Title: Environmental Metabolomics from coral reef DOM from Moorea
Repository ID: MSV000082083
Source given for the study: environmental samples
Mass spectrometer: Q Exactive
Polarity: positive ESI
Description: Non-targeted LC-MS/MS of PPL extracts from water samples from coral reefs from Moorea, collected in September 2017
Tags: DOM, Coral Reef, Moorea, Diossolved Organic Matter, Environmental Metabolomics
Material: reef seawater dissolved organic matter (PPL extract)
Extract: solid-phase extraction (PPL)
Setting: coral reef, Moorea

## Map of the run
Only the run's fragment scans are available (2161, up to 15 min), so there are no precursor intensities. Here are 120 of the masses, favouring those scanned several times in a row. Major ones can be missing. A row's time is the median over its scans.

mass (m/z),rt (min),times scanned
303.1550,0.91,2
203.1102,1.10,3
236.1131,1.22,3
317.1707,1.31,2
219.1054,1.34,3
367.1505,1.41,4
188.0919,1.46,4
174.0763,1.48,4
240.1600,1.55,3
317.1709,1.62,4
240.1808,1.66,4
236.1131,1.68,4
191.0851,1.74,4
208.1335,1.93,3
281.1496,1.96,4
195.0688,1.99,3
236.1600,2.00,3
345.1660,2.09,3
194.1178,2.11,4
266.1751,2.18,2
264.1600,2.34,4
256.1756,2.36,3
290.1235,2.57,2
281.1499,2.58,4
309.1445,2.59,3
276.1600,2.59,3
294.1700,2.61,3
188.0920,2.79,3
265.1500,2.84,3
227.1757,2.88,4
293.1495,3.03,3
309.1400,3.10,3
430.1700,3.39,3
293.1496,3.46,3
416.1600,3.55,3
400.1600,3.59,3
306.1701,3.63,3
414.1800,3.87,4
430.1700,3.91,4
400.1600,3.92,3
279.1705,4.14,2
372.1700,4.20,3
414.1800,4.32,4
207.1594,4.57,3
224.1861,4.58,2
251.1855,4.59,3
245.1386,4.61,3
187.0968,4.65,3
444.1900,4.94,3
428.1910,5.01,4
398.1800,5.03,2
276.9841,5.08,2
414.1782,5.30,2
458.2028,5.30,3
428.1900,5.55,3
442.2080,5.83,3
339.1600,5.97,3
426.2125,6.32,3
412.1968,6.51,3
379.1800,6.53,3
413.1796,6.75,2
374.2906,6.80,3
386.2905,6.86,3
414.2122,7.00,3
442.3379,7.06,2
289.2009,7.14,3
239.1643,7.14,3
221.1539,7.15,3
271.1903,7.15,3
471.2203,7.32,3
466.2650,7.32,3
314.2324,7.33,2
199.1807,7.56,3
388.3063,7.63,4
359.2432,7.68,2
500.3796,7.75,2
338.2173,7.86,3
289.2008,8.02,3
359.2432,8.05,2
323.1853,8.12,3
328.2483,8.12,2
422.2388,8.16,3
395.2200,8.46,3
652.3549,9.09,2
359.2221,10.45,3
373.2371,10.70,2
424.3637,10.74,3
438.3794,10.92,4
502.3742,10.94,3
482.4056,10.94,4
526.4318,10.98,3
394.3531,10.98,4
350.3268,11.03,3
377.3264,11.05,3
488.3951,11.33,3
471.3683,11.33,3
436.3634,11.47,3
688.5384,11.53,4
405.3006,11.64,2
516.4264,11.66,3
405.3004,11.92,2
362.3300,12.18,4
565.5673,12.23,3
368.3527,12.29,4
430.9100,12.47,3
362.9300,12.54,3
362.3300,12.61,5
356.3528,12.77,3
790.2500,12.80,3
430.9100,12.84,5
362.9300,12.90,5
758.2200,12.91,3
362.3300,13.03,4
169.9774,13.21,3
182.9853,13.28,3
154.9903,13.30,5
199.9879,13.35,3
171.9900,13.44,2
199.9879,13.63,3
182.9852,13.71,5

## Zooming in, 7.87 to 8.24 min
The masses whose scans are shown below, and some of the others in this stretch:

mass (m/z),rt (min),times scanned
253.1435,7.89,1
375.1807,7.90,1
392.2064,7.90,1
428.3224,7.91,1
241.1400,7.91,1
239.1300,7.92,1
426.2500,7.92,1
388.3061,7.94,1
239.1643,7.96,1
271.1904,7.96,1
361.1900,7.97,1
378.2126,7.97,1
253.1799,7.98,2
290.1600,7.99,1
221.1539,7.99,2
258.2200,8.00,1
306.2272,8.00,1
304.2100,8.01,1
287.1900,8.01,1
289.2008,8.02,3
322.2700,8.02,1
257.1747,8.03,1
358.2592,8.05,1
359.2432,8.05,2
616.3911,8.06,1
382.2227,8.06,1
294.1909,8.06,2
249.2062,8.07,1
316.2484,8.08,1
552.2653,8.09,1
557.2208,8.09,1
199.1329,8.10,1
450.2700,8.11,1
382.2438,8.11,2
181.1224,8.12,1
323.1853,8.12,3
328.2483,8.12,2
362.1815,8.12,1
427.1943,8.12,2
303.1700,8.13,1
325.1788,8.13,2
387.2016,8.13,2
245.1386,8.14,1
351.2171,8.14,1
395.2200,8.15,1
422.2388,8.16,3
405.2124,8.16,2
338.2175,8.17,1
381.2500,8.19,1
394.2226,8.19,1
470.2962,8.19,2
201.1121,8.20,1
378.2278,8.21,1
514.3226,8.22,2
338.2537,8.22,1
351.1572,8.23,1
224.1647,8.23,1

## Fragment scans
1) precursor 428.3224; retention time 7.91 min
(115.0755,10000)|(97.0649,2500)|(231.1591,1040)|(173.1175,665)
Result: C20H46NO8+; most likely C20H42O8 as [M+NH4]+. No structure assigned.
Annotated peaks:
231.1591 C12H23O4+
173.1175 C9H17O3+
115.0755 C6H11O2+
97.0649 C6H9O+

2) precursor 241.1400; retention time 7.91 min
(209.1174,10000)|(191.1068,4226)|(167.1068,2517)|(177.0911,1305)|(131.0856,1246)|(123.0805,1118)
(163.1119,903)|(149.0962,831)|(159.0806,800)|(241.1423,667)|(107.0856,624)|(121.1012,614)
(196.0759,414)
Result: No confident formula. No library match.

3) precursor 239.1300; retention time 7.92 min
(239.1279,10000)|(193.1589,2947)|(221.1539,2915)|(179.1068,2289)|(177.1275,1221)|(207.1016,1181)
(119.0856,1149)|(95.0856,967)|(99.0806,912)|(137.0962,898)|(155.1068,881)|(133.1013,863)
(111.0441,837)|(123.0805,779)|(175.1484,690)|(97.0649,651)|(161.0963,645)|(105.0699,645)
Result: Small ions: 133.1013 C10H13+, 119.0856 C9H11+, 105.0699 C8H9+, 95.0856 C7H11+. No confident formula. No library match.

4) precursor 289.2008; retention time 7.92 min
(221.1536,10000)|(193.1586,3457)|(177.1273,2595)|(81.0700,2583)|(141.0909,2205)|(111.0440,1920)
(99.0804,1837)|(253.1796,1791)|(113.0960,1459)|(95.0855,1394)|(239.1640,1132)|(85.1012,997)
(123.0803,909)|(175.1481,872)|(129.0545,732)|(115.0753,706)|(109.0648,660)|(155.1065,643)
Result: C15H29O5+; most likely C15H28O5 as [M+H]+. No structure assigned.
Annotated peaks:
253.1796 C15H25O3+ loss of 2 H2O
239.1640 C14H23O3+
221.1536 C14H21O2+
193.1586 C13H21O+
177.1273 C12H17O+
175.1481 C13H19+
155.1065 C9H15O2+
141.0909 C8H13O2+
129.0545 C6H9O3+
123.0803 C8H11O+
115.0753 C6H11O2+
113.0960 C7H13O+
111.0440 C6H7O2+
109.0648 C7H9O+
99.0804 C6H11O+
95.0855 C7H11+
85.1012 C6H13+
81.0700 C6H9+

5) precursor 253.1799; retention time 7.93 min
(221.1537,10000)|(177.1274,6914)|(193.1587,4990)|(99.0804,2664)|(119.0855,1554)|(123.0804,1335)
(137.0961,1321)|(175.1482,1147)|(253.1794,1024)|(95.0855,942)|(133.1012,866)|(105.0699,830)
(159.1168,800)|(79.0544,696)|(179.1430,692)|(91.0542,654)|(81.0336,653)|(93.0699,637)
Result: The ion is C15H25O3+.
Annotated peaks:
253.1794 precursor
221.1537 C14H21O2+ loss of CH4O
193.1587 C13H21O+ loss of C2H4O2
179.1430 C12H19O+ loss of C3H6O2
177.1274 C12H17O+ loss of C3H8O2
175.1482 C13H19+ loss of C2H6O3
159.1168 C12H15+
137.0961 C9H13O+
133.1012 C10H13+
123.0804 C8H11O+
119.0855 C9H11+
105.0699 C8H9+
99.0804 C6H11O+
95.0855 C7H11+
93.0699 C7H9+
91.0542 C7H7+
81.0336 C5H5O+
79.0544 C6H7+

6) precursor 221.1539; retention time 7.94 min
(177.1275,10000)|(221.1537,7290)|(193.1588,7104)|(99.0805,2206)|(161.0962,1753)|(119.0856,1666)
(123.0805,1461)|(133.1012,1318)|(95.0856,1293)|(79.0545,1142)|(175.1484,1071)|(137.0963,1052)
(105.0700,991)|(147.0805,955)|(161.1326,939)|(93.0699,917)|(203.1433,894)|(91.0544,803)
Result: The ion is C14H21O2+.
Annotated peaks:
221.1537 precursor
203.1433 C14H19O+ loss of H2O
193.1588 C13H21O+ loss of CO
177.1275 C12H17O+ loss of C2H4O
175.1484 C13H19+ loss of CH2O2
161.1326 C12H17+ loss of C2H4O2
161.0962 C11H13O+ loss of C3H8O
147.0805 C10H11O+ loss of C4H10O
137.0963 C9H13O+ loss of C5H8O
133.1012 C10H13+ loss of C4H8O2
123.0805 C8H11O+ loss of C6H10O
119.0856 C9H11+
105.0700 C8H9+
99.0805 C6H11O+
95.0856 C7H11+
93.0699 C7H9+
91.0544 C7H7+
79.0545 C6H7+

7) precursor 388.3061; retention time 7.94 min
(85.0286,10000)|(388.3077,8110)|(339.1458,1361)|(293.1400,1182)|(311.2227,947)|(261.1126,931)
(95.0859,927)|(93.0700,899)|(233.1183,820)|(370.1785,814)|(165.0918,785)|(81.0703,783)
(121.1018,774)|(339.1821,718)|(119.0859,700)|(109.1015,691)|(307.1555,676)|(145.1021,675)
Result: Tentative composition C21H42NO5+.
Annotated peaks:
388.3077 precursor
311.2227 C18H31O4+
165.0918 C10H13O2+
145.1021 C11H13+
121.1018 C9H13+
119.0859 C9H11+
109.1015 C8H13+
95.0859 C7H11+
93.0700 C7H9+
85.0286 C4H5O2+
81.0703 C6H9+

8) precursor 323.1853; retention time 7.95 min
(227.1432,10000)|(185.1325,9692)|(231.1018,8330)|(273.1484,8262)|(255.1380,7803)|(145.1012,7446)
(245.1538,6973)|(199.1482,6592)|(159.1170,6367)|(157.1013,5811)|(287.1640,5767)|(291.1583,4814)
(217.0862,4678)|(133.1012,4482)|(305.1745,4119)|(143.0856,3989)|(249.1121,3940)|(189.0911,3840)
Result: The ion is C18H27O5+.
Annotated peaks:
305.1745 C18H25O4+ loss of H2O
287.1640 C18H23O3+ loss of 2 H2O
273.1484 C17H21O3+
255.1380 C17H19O2+
249.1121 C14H17O4+ loss of C4H10O
245.1538 C16H21O2+ loss of C2H6O3
227.1432 C16H19O+
199.1482 C15H19+
189.0911 C12H13O2+
185.1325 C14H17+
159.1170 C12H15+
157.1013 C12H13+
145.1012 C11H13+
143.0856 C11H11+
133.1012 C10H13+

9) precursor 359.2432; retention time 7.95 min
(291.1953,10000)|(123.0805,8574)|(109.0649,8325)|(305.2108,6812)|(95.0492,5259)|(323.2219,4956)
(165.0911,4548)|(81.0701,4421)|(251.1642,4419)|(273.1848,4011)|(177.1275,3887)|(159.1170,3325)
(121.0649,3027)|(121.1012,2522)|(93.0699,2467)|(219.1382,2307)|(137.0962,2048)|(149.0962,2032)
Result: C19H35O6+; most likely C19H34O6 as [M+H]+. No structure assigned.
Annotated peaks:
323.2219 C19H31O4+ loss of 2 H2O
305.2108 C19H29O3+ loss of 3 H2O
291.1953 C18H27O3+
273.1848 C18H25O2+
177.1275 C12H17O+
165.0911 C10H13O2+
159.1170 C12H15+
149.0962 C10H13O+
137.0962 C9H13O+
123.0805 C8H11O+
121.1012 C9H13+
121.0649 C8H9O+
109.0649 C7H9O+
95.0492 C6H7O+
93.0699 C7H9+
81.0701 C6H9+

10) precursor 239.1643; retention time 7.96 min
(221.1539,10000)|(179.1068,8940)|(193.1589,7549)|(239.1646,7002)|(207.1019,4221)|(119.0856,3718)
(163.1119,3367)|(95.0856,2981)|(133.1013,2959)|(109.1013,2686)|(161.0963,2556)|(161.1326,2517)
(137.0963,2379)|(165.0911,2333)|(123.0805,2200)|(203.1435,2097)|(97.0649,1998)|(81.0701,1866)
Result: C14H23O3+; most likely C14H22O3 as [M+H]+. No structure assigned.
Annotated peaks:
239.1646 precursor
221.1539 C14H21O2+ loss of H2O
203.1435 C14H19O+ loss of 2 H2O
193.1589 C13H21O+ loss of CH2O2
179.1068 C11H15O2+ loss of C3H8O
165.0911 C10H13O2+ loss of C4H10O
163.1119 C11H15O+ loss of C3H8O2
161.1326 C12H17+ loss of C2H6O3
161.0963 C11H13O+
137.0963 C9H13O+
133.1013 C10H13+
123.0805 C8H11O+
119.0856 C9H11+
109.1013 C8H13+
97.0649 C6H9O+
95.0856 C7H11+
81.0701 C6H9+

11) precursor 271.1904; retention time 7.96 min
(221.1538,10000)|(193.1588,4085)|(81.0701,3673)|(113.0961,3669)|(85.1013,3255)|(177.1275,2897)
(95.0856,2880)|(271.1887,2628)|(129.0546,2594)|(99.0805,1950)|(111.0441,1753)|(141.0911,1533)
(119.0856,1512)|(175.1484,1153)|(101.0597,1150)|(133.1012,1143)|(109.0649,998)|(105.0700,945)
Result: Elutes with scan 4, and the two masses fit one molecule, C15H28O5, as [M+H]+ there and [M+H-H2O]+ here. So this ion is probably C15H27O4+.
Annotated peaks:
271.1887 precursor
221.1538 C14H21O2+
193.1588 C13H21O+ loss of C2H6O3
177.1275 C12H17O+
175.1484 C13H19+
141.0911 C8H13O2+
133.1012 C10H13+
129.0546 C6H9O3+
119.0856 C9H11+
113.0961 C7H13O+
111.0441 C6H7O2+
109.0649 C7H9O+
105.0700 C8H9+
101.0597 C5H9O2+
99.0805 C6H11O+
95.0856 C7H11+
85.1013 C6H13+
81.0701 C6H9+

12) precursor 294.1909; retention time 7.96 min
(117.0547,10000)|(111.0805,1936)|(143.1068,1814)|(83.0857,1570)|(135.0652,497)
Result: C13H28NO6+; most likely C13H24O6 as [M+NH4]+. No structure assigned.
Annotated peaks:
143.1068 C8H15O2+
135.0652 C5H11O4+
117.0547 C5H9O3+
111.0805 C7H11O+
83.0857 C6H11+

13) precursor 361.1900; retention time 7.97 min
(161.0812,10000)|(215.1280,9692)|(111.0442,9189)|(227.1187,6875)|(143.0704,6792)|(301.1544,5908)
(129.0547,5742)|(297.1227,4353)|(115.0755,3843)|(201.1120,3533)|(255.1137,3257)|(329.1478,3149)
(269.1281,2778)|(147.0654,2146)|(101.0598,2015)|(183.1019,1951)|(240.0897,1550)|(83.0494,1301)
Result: Small ions: 161.0812 C7H13O4+, 147.0654 C6H11O4+, 143.0704 C7H11O3+, 129.0547 C6H9O3+, 115.0755 C6H11O2+, 111.0442 C6H7O2+, 101.0598 C5H9O2+, 83.0494 C5H7O+. No confident formula. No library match.

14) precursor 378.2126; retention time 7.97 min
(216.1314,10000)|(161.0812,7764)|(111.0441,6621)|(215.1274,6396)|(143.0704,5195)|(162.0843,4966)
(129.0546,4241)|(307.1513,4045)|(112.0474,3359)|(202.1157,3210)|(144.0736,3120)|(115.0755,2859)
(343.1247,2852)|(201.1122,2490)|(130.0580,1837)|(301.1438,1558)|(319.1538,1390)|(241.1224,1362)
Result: C17H32NO8+; most likely C17H28O8 as [M+NH4]+. No structure assigned.
Annotated peaks:
215.1274 C11H19O4+
201.1122 C10H17O4+
161.0812 C7H13O4+
143.0704 C7H11O3+
129.0546 C6H9O3+
115.0755 C6H11O2+
111.0441 C6H7O2+

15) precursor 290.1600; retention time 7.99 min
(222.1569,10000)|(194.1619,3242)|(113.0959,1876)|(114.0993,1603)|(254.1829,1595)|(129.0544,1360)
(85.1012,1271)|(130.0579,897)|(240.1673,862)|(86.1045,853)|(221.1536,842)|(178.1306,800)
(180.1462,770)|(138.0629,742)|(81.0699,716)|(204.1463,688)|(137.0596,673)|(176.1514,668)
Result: Tentative composition C13H24NO6+. This scan alone may not settle the call. Much of the strong signal is not assigned to this ion.

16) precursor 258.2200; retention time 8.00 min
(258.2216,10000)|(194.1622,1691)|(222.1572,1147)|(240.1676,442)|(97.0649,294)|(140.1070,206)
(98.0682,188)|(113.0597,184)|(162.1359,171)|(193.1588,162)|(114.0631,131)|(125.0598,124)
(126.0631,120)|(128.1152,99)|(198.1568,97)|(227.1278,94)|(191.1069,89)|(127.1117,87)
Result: No confident formula. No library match.

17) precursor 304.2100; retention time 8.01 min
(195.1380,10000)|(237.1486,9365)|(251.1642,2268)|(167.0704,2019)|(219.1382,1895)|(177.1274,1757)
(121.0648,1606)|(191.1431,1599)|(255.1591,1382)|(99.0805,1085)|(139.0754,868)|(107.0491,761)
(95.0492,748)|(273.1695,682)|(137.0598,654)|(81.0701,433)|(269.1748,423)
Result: Small ions: 99.0805 C6H11O+, 95.0492 C6H7O+. No confident formula. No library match.

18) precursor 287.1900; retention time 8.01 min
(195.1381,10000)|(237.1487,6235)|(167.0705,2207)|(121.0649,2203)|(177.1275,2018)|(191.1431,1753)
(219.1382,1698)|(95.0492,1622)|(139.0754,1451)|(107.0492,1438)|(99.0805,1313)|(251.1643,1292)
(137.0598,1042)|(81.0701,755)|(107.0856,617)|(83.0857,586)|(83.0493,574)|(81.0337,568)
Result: Small ions: 107.0856 C8H11+, 99.0805 C6H11O+, 95.0492 C6H7O+, 83.0857 C6H11+, 83.0493 C5H7O+, 81.0701 C6H9+, 81.0337 C5H5O+. No confident formula. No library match.

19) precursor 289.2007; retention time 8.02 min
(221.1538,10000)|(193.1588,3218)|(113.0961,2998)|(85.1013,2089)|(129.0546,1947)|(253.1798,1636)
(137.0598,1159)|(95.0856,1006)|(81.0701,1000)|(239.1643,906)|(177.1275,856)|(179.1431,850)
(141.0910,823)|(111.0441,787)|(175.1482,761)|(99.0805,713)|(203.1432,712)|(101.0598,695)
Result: C15H29O5+; most likely C15H28O5 as [M+H]+. No structure assigned.
Annotated peaks:
253.1798 C15H25O3+ loss of 2 H2O
239.1643 C14H23O3+
221.1538 C14H21O2+
203.1432 C14H19O+
193.1588 C13H21O+
179.1431 C12H19O+
177.1275 C12H17O+
175.1482 C13H19+
141.0910 C8H13O2+
137.0598 C8H9O2+
129.0546 C6H9O3+
113.0961 C7H13O+
111.0441 C6H7O2+
101.0598 C5H9O2+
99.0805 C6H11O+
95.0856 C7H11+
85.1013 C6H13+
81.0701 C6H9+

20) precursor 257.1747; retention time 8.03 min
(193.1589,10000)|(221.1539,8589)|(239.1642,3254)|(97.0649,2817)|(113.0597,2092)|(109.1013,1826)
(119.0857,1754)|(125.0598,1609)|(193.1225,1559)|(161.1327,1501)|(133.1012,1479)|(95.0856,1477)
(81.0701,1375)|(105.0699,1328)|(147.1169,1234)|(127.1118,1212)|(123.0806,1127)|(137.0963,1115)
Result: The ion is C14H25O4+.
Annotated peaks:
239.1642 C14H23O3+ loss of H2O
221.1539 C14H21O2+ loss of 2 H2O
193.1589 C13H21O+ loss of CH2O2 + H2O
193.1225 C12H17O2+
161.1327 C12H17+
147.1169 C11H15+
137.0963 C9H13O+
133.1012 C10H13+
127.1118 C8H15O+
125.0598 C7H9O2+
123.0806 C8H11O+
119.0857 C9H11+
113.0597 C6H9O2+
109.1013 C8H13+
105.0699 C8H9+
97.0649 C6H9O+
95.0856 C7H11+
81.0701 C6H9+

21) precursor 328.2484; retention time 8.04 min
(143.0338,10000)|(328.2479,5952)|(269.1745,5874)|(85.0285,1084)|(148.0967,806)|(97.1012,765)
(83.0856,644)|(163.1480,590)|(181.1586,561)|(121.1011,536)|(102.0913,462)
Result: The ion is C18H34NO4+.
Annotated peaks:
328.2479 precursor
269.1745 C15H25O4+ loss of C3H9N
181.1586 C12H21O+
163.1480 C12H19+
148.0967 C6H14NO3+
143.0338 C6H7O4+
121.1011 C9H13+
102.0913 C5H12NO+
97.1012 C7H13+
85.0285 C4H5O2+
83.0856 C6H11+

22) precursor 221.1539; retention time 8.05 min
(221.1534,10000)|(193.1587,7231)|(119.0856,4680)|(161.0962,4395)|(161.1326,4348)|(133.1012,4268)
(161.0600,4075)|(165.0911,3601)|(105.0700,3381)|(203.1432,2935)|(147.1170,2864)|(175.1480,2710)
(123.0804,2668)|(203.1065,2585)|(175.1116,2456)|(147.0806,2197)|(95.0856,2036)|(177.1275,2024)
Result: Comes out with scan 10, and the two masses fit one molecule, C14H22O3, as [M+H]+ there and [M+H-H2O]+ here. So this ion is probably C14H21O2+.
Annotated peaks:
221.1534 precursor
203.1432 C14H19O+ loss of H2O
193.1587 C13H21O+ loss of CO
177.1275 C12H17O+ loss of C2H4O
175.1480 C13H19+ loss of CH2O2
175.1116 C12H15O+ loss of C2H6O
165.0911 C10H13O2+ loss of C4H8
161.1326 C12H17+ loss of C2H4O2
161.0962 C11H13O+ loss of C3H8O
147.1170 C11H15+ loss of C3H6O2
147.0806 C10H11O+ loss of C4H10O
133.1012 C10H13+ loss of C4H8O2
123.0804 C8H11O+ loss of C6H10O
119.0856 C9H11+
105.0700 C8H9+
95.0856 C7H11+

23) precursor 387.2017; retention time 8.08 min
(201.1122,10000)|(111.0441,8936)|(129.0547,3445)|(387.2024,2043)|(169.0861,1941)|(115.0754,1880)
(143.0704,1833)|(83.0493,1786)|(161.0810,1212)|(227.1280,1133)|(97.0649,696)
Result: Tentative composition C19H31O8+.
Annotated peaks:
387.2024 precursor
227.1280 C12H19O4+
201.1122 C10H17O4+
169.0861 C9H13O3+
161.0810 C7H13O4+
143.0704 C7H11O3+
129.0547 C6H9O3+
115.0754 C6H11O2+
111.0441 C6H7O2+
97.0649 C6H9O+
83.0493 C5H7O+

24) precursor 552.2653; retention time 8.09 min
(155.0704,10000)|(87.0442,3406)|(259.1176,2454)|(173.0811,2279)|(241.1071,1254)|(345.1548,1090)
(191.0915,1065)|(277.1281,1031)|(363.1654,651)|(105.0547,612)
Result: Likely CC(O)CC(=O)OC(C)CC(=O)OC(C)CC(=O)OC(C)CC(=O)OC(C)CC(=O)OC(C)CC(=O)O (C24H38O13, [M+NH4]+). Likely class: Carboxylic acids and derivatives.
Annotated peaks:
363.1654 C16H27O9+
345.1548 C16H25O8+
277.1281 C12H21O7+
259.1176 C12H19O6+
241.1071 C12H17O5+
191.0915 C8H15O5+
173.0811 C8H13O4+
155.0704 C8H11O3+
105.0547 C4H9O3+
87.0442 C4H7O2+
Structure candidates for C24H38O13 [M+NH4]+, most likely first:
0.76 CC(O)CC(=O)OC(C)CC(=O)OC(C)CC(=O)OC(C)CC(=O)OC(C)CC(=O)OC(C)CC(=O)O
0.24 none of these

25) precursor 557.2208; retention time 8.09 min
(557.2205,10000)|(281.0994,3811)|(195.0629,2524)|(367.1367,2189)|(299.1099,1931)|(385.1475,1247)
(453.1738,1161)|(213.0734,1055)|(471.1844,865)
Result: Comes out with scan 24, and the two masses fit one molecule, C24H38O13, as [M+NH4]+ there and [M+Na]+ here. Likely CC(O)CC(=O)OC(C)CC(=O)OC(C)CC(=O)OC(C)CC(=O)OC(C)CC(=O)OC(C)CC(=O)O (C24H38O13, [M+Na]+). Likely class: Carboxylic acids and derivatives.
Annotated peaks:
557.2205 precursor
471.1844 C20H32NaO11+ loss of C4H6O2
453.1738 C20H30NaO10+
385.1475 C16H26NaO9+
367.1367 C16H24NaO8+
299.1099 C12H20NaO7+
281.0994 C12H18NaO6+
213.0734 C8H14NaO5+
195.0629 C8H12NaO4+
Structure candidates for C24H38O13 [M+Na]+, most likely first:
0.79 CC(O)CC(=O)OC(C)CC(=O)OC(C)CC(=O)OC(C)CC(=O)OC(C)CC(=O)OC(C)CC(=O)O
0.21 none of these

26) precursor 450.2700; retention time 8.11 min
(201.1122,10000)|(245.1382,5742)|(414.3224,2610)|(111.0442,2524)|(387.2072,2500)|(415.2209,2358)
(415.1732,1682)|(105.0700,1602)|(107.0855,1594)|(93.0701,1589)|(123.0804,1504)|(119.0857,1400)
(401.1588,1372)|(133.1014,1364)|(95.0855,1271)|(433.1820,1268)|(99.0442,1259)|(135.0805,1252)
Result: Tentative composition C21H40NO9+.
Annotated peaks:
245.1382 C12H21O5+
201.1122 C10H17O4+
135.0805 C9H11O+
133.1014 C10H13+
123.0804 C8H11O+
119.0857 C9H11+
111.0442 C6H7O2+
107.0855 C8H11+
105.0700 C8H9+
99.0442 C5H7O2+
95.0855 C7H11+
93.0701 C7H9+

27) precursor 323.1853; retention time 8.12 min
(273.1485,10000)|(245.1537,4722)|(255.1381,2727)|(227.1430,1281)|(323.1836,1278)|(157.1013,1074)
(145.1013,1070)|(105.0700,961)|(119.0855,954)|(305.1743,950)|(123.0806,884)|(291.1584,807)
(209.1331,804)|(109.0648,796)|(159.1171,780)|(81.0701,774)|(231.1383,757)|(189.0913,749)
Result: C18H27O5+; most likely C18H26O5 as [M+H]+. No structure assigned.
Annotated peaks:
323.1836 precursor
305.1743 C18H25O4+ loss of H2O
291.1584 C17H23O4+ loss of CH4O
273.1485 C17H21O3+
255.1381 C17H19O2+
245.1537 C16H21O2+ loss of C2H6O3
231.1383 C15H19O2+ loss of C3H8O3
227.1430 C16H19O+
209.1331 C16H17+
189.0913 C12H13O2+
159.1171 C12H15+
157.1013 C12H13+
145.1013 C11H13+
123.0806 C8H11O+
119.0855 C9H11+
109.0648 C7H9O+
105.0700 C8H9+
81.0701 C6H9+

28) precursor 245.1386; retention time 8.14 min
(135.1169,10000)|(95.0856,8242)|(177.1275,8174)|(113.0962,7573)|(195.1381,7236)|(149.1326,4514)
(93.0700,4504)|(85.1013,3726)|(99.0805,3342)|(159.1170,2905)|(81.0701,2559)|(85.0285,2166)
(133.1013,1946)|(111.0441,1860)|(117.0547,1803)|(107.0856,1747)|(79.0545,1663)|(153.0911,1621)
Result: Tentative composition C12H21O5+.
Annotated peaks:
153.0911 C9H13O2+ loss of C3H8O3
149.1326 C11H17+ loss of CH4O5
135.1169 C10H15+
133.1013 C10H13+
117.0547 C5H9O3+
113.0962 C7H13O+
111.0441 C6H7O2+
107.0856 C8H11+
99.0805 C6H11O+
95.0856 C7H11+
93.0700 C7H9+
85.1013 C6H13+
85.0285 C4H5O2+
81.0701 C6H9+
79.0545 C6H7+

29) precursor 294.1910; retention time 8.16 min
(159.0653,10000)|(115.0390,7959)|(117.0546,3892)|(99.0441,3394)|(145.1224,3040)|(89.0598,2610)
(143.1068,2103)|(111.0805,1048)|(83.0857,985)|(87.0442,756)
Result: C13H28NO6+; most likely C13H24O6 as [M+NH4]+. No structure assigned.
Annotated peaks:
159.0653 C7H11O4+
145.1224 C8H17O2+
143.1068 C8H15O2+
117.0546 C5H9O3+
115.0390 C5H7O3+
111.0805 C7H11O+
99.0441 C5H7O2+
89.0598 C4H9O2+
87.0442 C4H7O2+
83.0857 C6H11+
Structure candidates for C13H24O6 [M+NH4]+, most likely first:
0.13 2-(2-butoxyethoxy)ethyl 2-acetyloxypropanoate, CCCCOCCOCCOC(=O)C(C)OC(C)=O
0.87 none of these

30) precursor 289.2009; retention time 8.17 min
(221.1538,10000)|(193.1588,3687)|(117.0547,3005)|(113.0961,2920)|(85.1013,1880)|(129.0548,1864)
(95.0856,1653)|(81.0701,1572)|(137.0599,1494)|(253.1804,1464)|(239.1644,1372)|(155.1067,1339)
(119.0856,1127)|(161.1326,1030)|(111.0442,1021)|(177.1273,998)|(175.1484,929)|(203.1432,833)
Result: The ion is C15H29O5+. Possibly formed in the source.
Annotated peaks:
253.1804 C15H25O3+ loss of 2 H2O
239.1644 C14H23O3+
221.1538 C14H21O2+
203.1432 C14H19O+
193.1588 C13H21O+
177.1273 C12H17O+
175.1484 C13H19+
161.1326 C12H17+
155.1067 C9H15O2+
137.0599 C8H9O2+
129.0548 C6H9O3+
119.0856 C9H11+
117.0547 C5H9O3+
113.0961 C7H13O+
111.0442 C6H7O2+
95.0856 C7H11+
85.1013 C6H13+
81.0701 C6H9+

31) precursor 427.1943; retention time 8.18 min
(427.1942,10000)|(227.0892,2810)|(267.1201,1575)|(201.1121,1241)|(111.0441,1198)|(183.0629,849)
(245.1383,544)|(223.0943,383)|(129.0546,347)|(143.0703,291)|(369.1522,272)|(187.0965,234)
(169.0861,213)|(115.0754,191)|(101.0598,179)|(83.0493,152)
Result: C19H32NaO9+; most likely C19H32O9 as [M+Na]+. No structure assigned.
Annotated peaks:
427.1942 precursor
369.1522 C16H26NaO8+ loss of C3H6O
267.1201 C12H20NaO5+
245.1383 C12H21O5+
227.0892 C9H16NaO5+
223.0943 C10H16NaO4+
201.1121 C10H17O4+
187.0965 C9H15O4+
183.0629 C7H12NaO4+
169.0861 C9H13O3+
143.0703 C7H11O3+
129.0546 C6H9O3+
115.0754 C6H11O2+
111.0441 C6H7O2+
101.0598 C5H9O2+
83.0493 C5H7O+

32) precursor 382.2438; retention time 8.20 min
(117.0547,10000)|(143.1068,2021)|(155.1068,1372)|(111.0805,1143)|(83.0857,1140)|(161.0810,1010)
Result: C17H36NO8+; most likely C17H32O8 as [M+NH4]+. No structure assigned.
Annotated peaks:
161.0810 C7H13O4+
155.1068 C9H15O2+
143.1068 C8H15O2+
117.0547 C5H9O3+
111.0805 C7H11O+
83.0857 C6H11+

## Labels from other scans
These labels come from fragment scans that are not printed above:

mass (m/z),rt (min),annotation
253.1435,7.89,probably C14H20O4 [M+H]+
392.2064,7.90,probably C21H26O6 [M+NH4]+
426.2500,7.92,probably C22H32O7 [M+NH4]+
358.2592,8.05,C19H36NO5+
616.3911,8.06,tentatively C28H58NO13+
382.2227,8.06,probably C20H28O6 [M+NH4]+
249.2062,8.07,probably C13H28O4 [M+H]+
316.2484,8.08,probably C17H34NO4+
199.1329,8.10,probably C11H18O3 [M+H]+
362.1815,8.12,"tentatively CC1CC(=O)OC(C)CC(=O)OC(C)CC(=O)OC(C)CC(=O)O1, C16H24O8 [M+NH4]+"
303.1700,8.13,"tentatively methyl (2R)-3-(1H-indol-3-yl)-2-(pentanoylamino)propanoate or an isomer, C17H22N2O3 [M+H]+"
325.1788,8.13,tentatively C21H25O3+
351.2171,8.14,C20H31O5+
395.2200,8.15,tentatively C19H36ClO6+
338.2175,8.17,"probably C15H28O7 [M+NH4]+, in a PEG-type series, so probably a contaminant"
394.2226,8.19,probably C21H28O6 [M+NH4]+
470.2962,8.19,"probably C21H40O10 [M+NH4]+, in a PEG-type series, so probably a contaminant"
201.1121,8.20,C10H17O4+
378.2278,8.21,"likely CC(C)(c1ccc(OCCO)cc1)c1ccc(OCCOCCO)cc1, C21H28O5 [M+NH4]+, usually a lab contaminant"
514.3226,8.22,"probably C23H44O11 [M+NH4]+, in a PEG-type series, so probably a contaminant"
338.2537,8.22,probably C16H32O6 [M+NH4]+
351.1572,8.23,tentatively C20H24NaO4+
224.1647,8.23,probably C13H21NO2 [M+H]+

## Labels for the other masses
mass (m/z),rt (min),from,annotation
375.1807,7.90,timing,probably [M+H]+ of the molecule that gives 392.2064 (C21H26O6)
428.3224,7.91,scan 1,probably C20H42O8 [M+NH4]+
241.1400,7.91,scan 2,unknown
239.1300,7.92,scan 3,unknown
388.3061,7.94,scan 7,tentatively C21H42NO5+
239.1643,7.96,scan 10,probably C14H22O3 [M+H]+
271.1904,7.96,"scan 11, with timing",probably [M+H-H2O]+ of the molecule that gives 289.2008 (C15H28O5)
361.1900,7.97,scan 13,unknown
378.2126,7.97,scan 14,probably C17H28O8 [M+NH4]+
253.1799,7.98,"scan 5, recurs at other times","C15H25O3+ (perhaps background, or a peak's tail)"
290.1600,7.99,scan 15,tentatively C13H24NO6+ (the spectrum may be mixed)
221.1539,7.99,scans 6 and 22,C14H21O2+
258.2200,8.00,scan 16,unknown
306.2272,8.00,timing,probably [M+NH4]+ of the molecule that gives 289.2008 (C15H28O5)
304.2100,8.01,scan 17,unknown
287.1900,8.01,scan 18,unknown
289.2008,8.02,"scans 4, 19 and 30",probably C15H28O5 [M+H]+
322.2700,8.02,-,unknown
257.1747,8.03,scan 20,C14H25O4+
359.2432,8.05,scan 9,probably C19H34O6 [M+H]+
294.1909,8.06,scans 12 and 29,"probably C13H24O6 [M+NH4]+, in a PEG-type series, so probably a contaminant"
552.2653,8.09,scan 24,"likely CC(O)CC(=O)OC(C)CC(=O)OC(C)CC(=O)OC(C)CC(=O)OC(C)CC(=O)OC(C)CC(=O)O, C24H38O13 [M+NH4]+, usually a lab contaminant"
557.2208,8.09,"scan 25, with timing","probably [M+Na]+ of the molecule that gives 552.2653 (C24H38O13), usually a lab contaminant"
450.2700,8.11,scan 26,tentatively C21H40NO9+
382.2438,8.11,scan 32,"probably C17H32O8 [M+NH4]+, in a PEG-type series, so probably a contaminant"
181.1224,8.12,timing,probably [M+H-H2O]+ of the molecule that gives 199.1329 (C11H18O3)
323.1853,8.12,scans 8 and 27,probably C18H26O5 [M+H]+
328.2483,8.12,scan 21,C18H34NO4+
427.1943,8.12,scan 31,probably C19H32O9 [M+Na]+
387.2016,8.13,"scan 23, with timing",probably [M+H-H2O]+ of the molecule that gives 427.1943 (C19H32O9)
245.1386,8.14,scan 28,tentatively C12H21O5+
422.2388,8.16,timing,probably [M+NH4]+ of the molecule that gives 427.1943 (C19H32O9)
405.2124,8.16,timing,probably [M+H]+ of the molecule that gives 427.1943 (C19H32O9)
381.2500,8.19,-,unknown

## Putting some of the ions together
- At 7.90 min, 2 masses probably come from one molecule, C21H26O6: 392.2064 [M+NH4]+ and 375.1807 [M+H]+.
- At 8.02 min, 3 masses probably come from one molecule, C15H28O5: 289.2008 [M+H]+, 306.2272 [M+NH4]+ and 271.1904 [M+H-H2O]+.
- At 8.09 min, 2 masses probably come from one molecule, likely CC(O)CC(=O)OC(C)CC(=O)OC(C)CC(=O)OC(C)CC(=O)OC(C)CC(=O)OC(C)CC(=O)O (C24H38O13), usually a lab contaminant: 552.2653 [M+NH4]+ and 557.2208 [M+Na]+.
- At 8.10 min, 2 masses probably come from one molecule, C11H18O3: 199.1329 [M+H]+ and 181.1224 [M+H-H2O]+.
- At 8.12 min, 4 masses probably come from one molecule, C19H32O9: 427.1943 [M+Na]+, 405.2124 [M+H]+, 422.2388 [M+NH4]+ and 387.2016 [M+H-H2O]+.